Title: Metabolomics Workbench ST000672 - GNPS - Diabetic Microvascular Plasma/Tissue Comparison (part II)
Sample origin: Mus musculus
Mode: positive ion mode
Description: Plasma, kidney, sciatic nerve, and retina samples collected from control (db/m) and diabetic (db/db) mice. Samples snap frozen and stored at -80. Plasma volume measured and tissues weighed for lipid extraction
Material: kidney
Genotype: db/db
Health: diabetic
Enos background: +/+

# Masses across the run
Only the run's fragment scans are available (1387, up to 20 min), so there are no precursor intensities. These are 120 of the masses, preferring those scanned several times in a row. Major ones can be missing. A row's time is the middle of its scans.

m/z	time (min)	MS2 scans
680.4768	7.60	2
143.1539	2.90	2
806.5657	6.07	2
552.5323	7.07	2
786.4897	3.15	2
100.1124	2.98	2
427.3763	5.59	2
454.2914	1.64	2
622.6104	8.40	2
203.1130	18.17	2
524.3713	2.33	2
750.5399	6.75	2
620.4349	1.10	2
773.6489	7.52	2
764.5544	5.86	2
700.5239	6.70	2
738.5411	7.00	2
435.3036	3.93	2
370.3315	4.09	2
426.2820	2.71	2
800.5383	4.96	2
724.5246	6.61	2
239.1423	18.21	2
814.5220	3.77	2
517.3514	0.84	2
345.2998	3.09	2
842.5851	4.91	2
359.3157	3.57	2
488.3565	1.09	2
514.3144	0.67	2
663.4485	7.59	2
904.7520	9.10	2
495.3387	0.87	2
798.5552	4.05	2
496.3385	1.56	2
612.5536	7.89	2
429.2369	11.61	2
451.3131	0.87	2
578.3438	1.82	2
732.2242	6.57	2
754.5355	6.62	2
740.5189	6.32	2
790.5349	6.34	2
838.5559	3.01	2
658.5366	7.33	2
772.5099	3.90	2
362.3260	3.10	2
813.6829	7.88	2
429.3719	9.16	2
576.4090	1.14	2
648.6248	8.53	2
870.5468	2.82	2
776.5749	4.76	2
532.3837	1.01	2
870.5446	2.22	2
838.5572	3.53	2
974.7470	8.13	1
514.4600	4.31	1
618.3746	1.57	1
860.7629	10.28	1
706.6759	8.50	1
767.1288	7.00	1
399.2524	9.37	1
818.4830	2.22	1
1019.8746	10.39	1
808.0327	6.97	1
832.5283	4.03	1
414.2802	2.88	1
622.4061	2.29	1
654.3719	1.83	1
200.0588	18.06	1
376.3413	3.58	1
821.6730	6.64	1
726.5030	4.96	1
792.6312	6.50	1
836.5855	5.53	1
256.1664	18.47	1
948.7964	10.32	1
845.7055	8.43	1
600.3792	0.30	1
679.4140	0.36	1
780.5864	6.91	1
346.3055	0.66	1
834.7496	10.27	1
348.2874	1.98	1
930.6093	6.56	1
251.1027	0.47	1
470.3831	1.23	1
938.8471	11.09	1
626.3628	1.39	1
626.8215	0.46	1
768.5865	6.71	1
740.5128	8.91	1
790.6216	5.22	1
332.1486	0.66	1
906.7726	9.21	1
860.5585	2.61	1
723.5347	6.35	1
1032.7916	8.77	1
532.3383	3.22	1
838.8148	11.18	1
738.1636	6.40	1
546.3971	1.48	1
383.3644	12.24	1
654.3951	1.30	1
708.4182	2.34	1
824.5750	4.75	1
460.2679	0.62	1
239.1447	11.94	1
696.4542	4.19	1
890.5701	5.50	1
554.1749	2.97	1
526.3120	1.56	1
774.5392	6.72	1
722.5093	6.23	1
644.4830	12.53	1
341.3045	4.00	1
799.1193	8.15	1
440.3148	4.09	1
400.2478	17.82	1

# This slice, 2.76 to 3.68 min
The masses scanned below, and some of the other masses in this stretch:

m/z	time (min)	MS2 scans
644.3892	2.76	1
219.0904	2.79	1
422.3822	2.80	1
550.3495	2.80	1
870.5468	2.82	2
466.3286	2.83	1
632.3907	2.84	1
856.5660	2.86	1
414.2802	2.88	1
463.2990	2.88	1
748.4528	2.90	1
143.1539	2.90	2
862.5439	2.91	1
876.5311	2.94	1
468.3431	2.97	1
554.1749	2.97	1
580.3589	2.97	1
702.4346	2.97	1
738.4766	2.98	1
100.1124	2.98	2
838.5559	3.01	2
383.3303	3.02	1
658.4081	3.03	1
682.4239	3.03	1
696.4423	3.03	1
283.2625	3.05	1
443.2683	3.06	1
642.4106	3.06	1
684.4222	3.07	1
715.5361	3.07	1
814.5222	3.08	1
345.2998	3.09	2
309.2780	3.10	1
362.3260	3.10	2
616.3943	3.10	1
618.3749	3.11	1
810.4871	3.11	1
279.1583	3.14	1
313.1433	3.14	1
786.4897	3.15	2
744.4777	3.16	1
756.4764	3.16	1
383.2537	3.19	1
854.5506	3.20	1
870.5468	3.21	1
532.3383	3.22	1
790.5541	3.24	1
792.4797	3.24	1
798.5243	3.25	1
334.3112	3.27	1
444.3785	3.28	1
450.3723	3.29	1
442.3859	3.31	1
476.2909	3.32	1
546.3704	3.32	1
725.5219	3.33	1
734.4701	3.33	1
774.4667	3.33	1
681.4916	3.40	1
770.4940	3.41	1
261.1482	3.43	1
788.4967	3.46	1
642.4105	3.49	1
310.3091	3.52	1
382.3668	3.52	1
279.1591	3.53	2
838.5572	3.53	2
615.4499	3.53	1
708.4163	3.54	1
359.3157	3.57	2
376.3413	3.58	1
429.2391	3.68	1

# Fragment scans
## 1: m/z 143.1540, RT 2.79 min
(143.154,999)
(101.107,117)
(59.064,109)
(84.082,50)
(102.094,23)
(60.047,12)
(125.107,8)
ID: Likely formula C8H18N2 ([M+H]+, ion C8H19N2+). Estimated probability 0.87. Likely class: Organonitrogen compounds.
Chance of each structure for C8H18N2 [M+H]+: N,N'-di(propan-2-yl)ethene-1,2-diamine, CC(C)NC=CNC(C)C: 0.06; N,N'-di(propan-2-yl)ethanimidamide, CC(=NC(C)C)NC(C)C: 0.06; other: 0.88
Annotated peaks: 143.154 C8H19N2+ (precursor); 101.107 C5H13N2+ (C3H6 lost); 84.082 C5H10N+ (C3H9N lost)

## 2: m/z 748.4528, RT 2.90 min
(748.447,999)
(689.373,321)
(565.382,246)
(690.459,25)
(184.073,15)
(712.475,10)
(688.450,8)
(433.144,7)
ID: Formula candidates: C41H67NO9P+, score 0.12. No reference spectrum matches.

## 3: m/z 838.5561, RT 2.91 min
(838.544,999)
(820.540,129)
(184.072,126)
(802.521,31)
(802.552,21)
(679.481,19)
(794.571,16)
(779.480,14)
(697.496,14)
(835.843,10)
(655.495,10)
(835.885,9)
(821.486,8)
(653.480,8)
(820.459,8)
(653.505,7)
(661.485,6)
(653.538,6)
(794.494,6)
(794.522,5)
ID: Composition C46H81NO10P+; not identified further.

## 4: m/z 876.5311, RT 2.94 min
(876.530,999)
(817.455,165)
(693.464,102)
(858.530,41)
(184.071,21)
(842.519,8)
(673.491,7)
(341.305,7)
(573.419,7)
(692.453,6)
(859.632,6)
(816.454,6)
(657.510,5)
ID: Likely formula C46H80NO11P ([M+Na]+, ion C46H80NNaO11P+).

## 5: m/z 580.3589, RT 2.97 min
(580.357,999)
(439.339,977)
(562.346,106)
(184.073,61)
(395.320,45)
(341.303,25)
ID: Composition C28H55NO9P+; not identified further. Estimated probability 0.99.
Annotated peaks: 580.357 C28H55NO9P+ (precursor); 439.339 C26H47O5+

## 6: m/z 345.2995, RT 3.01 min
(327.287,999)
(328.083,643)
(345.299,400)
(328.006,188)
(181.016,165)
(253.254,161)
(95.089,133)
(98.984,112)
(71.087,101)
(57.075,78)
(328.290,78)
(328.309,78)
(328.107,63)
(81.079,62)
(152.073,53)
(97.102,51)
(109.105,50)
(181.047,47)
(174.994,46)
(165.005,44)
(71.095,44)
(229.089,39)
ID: Ion formula probably C20H41O4+. This scan alone may not settle the call.

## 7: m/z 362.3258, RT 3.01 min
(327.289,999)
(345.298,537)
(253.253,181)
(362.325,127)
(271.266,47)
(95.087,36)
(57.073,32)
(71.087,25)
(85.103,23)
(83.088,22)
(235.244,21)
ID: Likely the lipid MG 17:0 (C20H40O4, [M+NH4]+). Estimated probability 0.83.
Annotated peaks: 362.325 C20H44NO4+ (precursor); 345.298 C20H41O4+ (NH3 lost); 327.289 C20H39O3+ (H2O + NH3 lost); 253.253 C17H33O+

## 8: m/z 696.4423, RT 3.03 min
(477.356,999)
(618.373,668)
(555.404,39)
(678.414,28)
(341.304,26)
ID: Formula candidates: C34H67NO11P+, score 0.18. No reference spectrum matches.

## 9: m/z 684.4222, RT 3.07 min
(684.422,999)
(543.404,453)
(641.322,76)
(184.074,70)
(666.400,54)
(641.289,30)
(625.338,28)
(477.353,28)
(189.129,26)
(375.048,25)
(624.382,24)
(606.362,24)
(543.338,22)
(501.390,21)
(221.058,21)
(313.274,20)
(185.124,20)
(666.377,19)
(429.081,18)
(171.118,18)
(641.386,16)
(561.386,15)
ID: Ion formula probably C36H63NO9P+. Estimated probability 0.76.
Annotated peaks: 684.422 C36H63NO9P+ (precursor); 543.404 C34H55O5+; 313.274 C19H37O3+; 221.058 C8H14O5P+; 189.129 C13H17O+

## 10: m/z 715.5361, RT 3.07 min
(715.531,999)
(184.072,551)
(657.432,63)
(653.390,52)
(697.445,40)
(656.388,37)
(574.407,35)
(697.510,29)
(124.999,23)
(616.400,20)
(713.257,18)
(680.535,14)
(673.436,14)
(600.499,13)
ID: Likely the lipid SM 34:3;O3 (C39H75N2O7P, [M+H]+). Estimated probability 0.72.

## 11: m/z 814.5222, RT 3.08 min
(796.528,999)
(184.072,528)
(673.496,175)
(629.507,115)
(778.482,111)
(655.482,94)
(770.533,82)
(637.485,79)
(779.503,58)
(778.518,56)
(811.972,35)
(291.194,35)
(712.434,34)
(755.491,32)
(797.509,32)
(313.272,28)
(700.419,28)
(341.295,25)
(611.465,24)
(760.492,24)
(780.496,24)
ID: Ion formula probably C36H82NO14P2+. Another ion of the same compound would help confirm this.

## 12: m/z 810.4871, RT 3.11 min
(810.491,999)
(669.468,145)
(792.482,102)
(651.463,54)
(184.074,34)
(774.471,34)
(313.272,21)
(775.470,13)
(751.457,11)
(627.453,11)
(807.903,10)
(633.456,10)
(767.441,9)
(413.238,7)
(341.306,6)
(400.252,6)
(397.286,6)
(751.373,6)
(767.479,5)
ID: Ion formula probably C43H73NO11P+. Estimated probability 0.52.
Annotated peaks: 810.491 C43H73NO11P+ (precursor); 792.482 C43H71NO10P+ (H2O lost); 774.471 C43H69NO9P+ (2 H2O lost); 751.457 C41H68O10P+ (C2H5NO lost); 627.453 C39H64O4P+; 397.286 C23H42O3P+; 341.306 C21H41O3+; 313.272 C19H37O3+

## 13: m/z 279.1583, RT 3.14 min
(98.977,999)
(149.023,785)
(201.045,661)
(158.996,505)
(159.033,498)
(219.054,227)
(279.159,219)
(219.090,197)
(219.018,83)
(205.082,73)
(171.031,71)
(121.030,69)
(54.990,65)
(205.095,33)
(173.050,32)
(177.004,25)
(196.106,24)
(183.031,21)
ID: Likely calcium adduct ion: CaC10H27N2O4+. Estimated probability 0.73.

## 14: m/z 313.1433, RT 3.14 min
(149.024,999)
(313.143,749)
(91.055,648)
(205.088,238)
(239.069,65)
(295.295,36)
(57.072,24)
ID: Likely Benzyl butyl phthalate, CCCCOC(=O)c1ccccc1C(=O)OCc1ccccc1 or a close isomer (C19H20O4, [M+H]+). Estimated probability 0.81. Likely class: Benzene and substituted derivatives.
Chance of each structure for C19H20O4 [M+H]+: Benzyl butyl phthalate, CCCCOC(=O)c1ccccc1C(=O)OCc1ccccc1: 0.45; other: 0.55
Annotated peaks: 313.143 C19H21O4+ (precursor); 239.069 C15H11O3+ (C4H10O lost); 149.024 C8H5O3+; 91.055 C7H7+

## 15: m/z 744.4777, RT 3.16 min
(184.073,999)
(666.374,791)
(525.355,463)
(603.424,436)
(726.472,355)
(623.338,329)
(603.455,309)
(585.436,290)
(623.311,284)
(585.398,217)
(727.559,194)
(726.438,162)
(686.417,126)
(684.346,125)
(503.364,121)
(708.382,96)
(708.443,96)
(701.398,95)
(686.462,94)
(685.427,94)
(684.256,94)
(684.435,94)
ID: Ion formula probably C39H71NO10P+. Estimated probability 0.59.
Annotated peaks: 726.472 C39H69NO9P+ (H2O lost); 686.417 C36H63O10P+•; 603.455 C37H64O4P+; 525.355 C26H54O8P+; 503.364 C31H52O3P+

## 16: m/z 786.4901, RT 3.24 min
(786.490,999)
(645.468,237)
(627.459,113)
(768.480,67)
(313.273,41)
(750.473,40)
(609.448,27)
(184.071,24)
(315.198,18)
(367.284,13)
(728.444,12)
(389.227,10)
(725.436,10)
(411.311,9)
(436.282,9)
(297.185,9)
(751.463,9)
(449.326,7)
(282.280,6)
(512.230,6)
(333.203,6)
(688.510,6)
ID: Ion formula probably C41H73NO11P+. Estimated probability 0.61.
Annotated peaks: 786.490 C41H73NO11P+ (precursor); 768.480 C41H71NO10P+ (H2O lost); 750.473 C41H69NO9P+ (2 H2O lost); 725.436 C39H66O10P+ (C2H7NO lost); 367.284 C22H39O4+; 313.273 C19H37O3+

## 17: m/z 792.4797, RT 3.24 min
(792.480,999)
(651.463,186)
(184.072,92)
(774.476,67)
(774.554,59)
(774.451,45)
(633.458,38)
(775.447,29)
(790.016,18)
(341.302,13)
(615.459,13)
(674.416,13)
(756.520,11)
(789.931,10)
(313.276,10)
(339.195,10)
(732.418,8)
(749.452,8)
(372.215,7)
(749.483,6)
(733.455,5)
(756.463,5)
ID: Losses from the precursor: H2O to 774.476, C2H8NO4P to 651.463. No formula scored well. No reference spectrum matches.

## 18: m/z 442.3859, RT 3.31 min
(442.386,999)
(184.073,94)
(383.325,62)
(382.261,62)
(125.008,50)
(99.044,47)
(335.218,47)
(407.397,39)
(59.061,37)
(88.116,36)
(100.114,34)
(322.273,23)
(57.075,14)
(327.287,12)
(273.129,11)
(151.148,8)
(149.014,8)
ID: Fragments with one fitting formula: 151.148 C11H19+, 59.061 C2H7N2+. No formula scored well. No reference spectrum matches.

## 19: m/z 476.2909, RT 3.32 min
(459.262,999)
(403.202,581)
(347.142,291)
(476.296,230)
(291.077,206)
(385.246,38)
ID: Formula candidates: C29H38N3O3+, score 0.18. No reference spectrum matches.

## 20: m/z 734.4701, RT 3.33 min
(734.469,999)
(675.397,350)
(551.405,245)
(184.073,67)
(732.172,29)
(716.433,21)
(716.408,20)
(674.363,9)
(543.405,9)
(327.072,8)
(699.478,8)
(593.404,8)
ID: Likely formula C39H70NO8P ([M+Na]+, ion C39H70NNaO8P+). Estimated probability 0.84. Likely class: Glycerophospholipids.
Annotated peaks: 734.469 C39H70NNaO8P+ (precursor); 675.397 C36H61NaO8P+ (C3H9N lost)

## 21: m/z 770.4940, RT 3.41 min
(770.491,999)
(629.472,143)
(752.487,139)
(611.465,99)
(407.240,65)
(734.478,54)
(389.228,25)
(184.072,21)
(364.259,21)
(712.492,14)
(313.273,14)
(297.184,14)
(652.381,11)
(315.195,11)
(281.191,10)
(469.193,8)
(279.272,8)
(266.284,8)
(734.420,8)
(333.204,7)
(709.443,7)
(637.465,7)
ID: Ion formula probably C41H73NO10P+. Estimated probability 0.64.
Annotated peaks: 770.491 C41H73NO10P+ (precursor); 752.487 C41H71NO9P+ (H2O lost); 734.478 C41H69NO8P+ (2 H2O lost); 712.492 C39H71NO8P+ (C2H2O2 lost); 709.443 C39H66O9P+ (C2H7NO lost); 407.240 C30H31O+; 364.259 C18H39NO4P+; 333.204 C20H29O4+; 313.273 C19H37O3+; 281.191 C20H25O+; 266.284 C18H36N+

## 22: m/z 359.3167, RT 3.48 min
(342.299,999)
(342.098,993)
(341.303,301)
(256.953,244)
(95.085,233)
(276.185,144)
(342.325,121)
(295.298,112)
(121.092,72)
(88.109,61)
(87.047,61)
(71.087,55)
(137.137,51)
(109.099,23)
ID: Composition C21H43O4+; not identified further. This scan alone may not settle the call.

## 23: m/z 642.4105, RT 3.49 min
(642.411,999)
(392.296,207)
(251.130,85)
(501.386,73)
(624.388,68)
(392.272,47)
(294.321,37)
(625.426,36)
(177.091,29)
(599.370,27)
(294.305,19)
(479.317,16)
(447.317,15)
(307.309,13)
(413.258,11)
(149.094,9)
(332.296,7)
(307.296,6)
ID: Ion formula probably C34H61NO8P+.

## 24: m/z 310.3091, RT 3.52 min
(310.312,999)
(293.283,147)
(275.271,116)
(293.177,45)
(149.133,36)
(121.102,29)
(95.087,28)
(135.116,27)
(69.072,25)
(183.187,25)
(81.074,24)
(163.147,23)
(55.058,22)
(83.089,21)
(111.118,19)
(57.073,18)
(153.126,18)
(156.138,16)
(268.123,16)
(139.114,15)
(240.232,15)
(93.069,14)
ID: Composition C20H40NO+; not identified further. Estimated probability 0.97.
Annotated peaks: 310.312 C20H40NO+ (precursor); 293.283 C20H37O+ (NH3 lost); 275.271 C20H35+ (H2O + NH3 lost); 240.232 C15H30NO+ (C5H10 lost); 163.147 C12H19+; 156.138 C9H18NO+; 149.133 C11H17+; 135.116 C10H15+; 121.102 C9H13+; 93.069 C7H9+

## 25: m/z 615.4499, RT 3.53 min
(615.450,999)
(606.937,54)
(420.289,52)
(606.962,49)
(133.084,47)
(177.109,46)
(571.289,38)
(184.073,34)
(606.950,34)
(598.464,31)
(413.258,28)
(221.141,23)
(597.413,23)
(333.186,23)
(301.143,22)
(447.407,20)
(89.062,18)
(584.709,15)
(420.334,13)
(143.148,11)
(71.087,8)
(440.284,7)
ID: SM 28:3;O2, C33H63N2O6P, [M+H]+; sphingomyelin by its class-specific fragments. Sum composition; the individual chains are not resolved.
Annotated peaks: 615.450 C33H64N2O6P+ (precursor); 597.413 C33H60NO6P+•; 420.289 C21H43NO5P+; 413.258 C21H38N2O4P+; 333.186 C23H25O2+

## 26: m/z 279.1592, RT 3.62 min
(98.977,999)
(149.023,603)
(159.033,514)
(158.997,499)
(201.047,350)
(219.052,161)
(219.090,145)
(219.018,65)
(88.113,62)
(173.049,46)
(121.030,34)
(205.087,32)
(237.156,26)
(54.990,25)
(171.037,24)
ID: Likely calcium adduct ion: CaC10H27N2O4+. Estimated probability 0.73.

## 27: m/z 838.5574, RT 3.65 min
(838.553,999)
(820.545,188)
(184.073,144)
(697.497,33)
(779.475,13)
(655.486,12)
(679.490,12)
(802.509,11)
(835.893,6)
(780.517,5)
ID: Likely formula C46H80NO10P ([M+H]+, ion C46H81NO10P+). Estimated probability 0.78. Likely class: Glycerophospholipids.
Annotated peaks: 838.553 C46H81NO10P+ (precursor); 820.545 C46H79NO9P+ (H2O lost); 655.486 C41H68O4P+

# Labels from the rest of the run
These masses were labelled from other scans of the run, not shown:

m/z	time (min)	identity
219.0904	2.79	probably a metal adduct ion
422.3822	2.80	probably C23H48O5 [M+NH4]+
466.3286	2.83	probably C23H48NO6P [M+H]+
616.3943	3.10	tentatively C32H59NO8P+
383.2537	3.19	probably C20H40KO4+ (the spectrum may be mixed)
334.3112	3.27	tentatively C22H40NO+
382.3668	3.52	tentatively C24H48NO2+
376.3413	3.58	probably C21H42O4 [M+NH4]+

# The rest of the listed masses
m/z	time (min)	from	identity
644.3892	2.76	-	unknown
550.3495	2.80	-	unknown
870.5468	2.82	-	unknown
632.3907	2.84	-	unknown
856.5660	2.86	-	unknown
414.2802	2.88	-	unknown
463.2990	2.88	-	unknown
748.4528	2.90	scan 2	unknown
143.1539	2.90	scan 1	probably C8H18N2 [M+H]+
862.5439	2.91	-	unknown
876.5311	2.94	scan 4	probably C46H80NO11P [M+Na]+
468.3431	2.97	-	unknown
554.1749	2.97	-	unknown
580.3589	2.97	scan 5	C28H55NO9P+
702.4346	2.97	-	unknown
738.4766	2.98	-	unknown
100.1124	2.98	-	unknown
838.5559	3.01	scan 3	probably C46H81NO10P+
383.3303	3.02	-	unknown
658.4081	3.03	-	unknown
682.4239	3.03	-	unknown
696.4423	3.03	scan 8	unknown
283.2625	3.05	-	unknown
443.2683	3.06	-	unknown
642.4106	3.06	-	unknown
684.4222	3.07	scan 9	tentatively C36H63NO9P+
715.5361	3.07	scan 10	likely SM 34:3;O3, C39H75N2O7P [M+H]+
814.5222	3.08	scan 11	tentatively C36H82NO14P2+
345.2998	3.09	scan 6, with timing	probably [M+H]+ of the molecule that gives 362.3260 (likely MG 17:0)
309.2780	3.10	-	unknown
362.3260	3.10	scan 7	likely MG 17:0, C20H40O4 [M+NH4]+
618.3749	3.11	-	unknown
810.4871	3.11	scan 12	tentatively C43H73NO11P+
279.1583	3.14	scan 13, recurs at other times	probably a calcium adduct ion (perhaps background, or a peak's tail)
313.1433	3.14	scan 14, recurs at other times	likely Benzyl butyl phthalate or an isomer, C19H20O4 [M+H]+, usually a lab contaminant (perhaps background, or a peak's tail)
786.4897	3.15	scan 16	tentatively C41H73NO11P+
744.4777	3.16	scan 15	tentatively C39H71NO10P+
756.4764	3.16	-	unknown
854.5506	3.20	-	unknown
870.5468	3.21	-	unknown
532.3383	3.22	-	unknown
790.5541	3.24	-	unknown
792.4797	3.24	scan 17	unknown
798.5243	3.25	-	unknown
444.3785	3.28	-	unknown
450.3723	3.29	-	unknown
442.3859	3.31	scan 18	unknown
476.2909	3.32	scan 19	unknown
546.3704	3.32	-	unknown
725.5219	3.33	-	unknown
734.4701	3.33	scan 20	probably C39H70NO8P [M+Na]+
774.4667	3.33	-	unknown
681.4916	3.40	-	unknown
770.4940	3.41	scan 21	tentatively C41H73NO10P+
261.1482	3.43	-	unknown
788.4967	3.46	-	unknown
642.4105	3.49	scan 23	tentatively C34H61NO8P+
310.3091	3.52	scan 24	C20H40NO+
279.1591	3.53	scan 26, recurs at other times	probably a calcium adduct ion (perhaps background, or a peak's tail)
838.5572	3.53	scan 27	probably C46H80NO10P [M+H]+
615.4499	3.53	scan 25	SM 28:3;O2, C33H63N2O6P [M+H]+
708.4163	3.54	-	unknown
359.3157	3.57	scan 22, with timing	probably [M+H]+ of the molecule that gives 376.3413 (C21H42O4)
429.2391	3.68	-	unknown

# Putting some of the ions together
- At 3.10 min, 2 masses probably come from one molecule, likely MG 17:0 (C20H40O4): 362.3260 [M+NH4]+ and 345.2998 [M+H]+.
- At 3.58 min, 2 masses probably come from one molecule, C21H42O4: 376.3413 [M+NH4]+ and 359.3157 [M+H]+.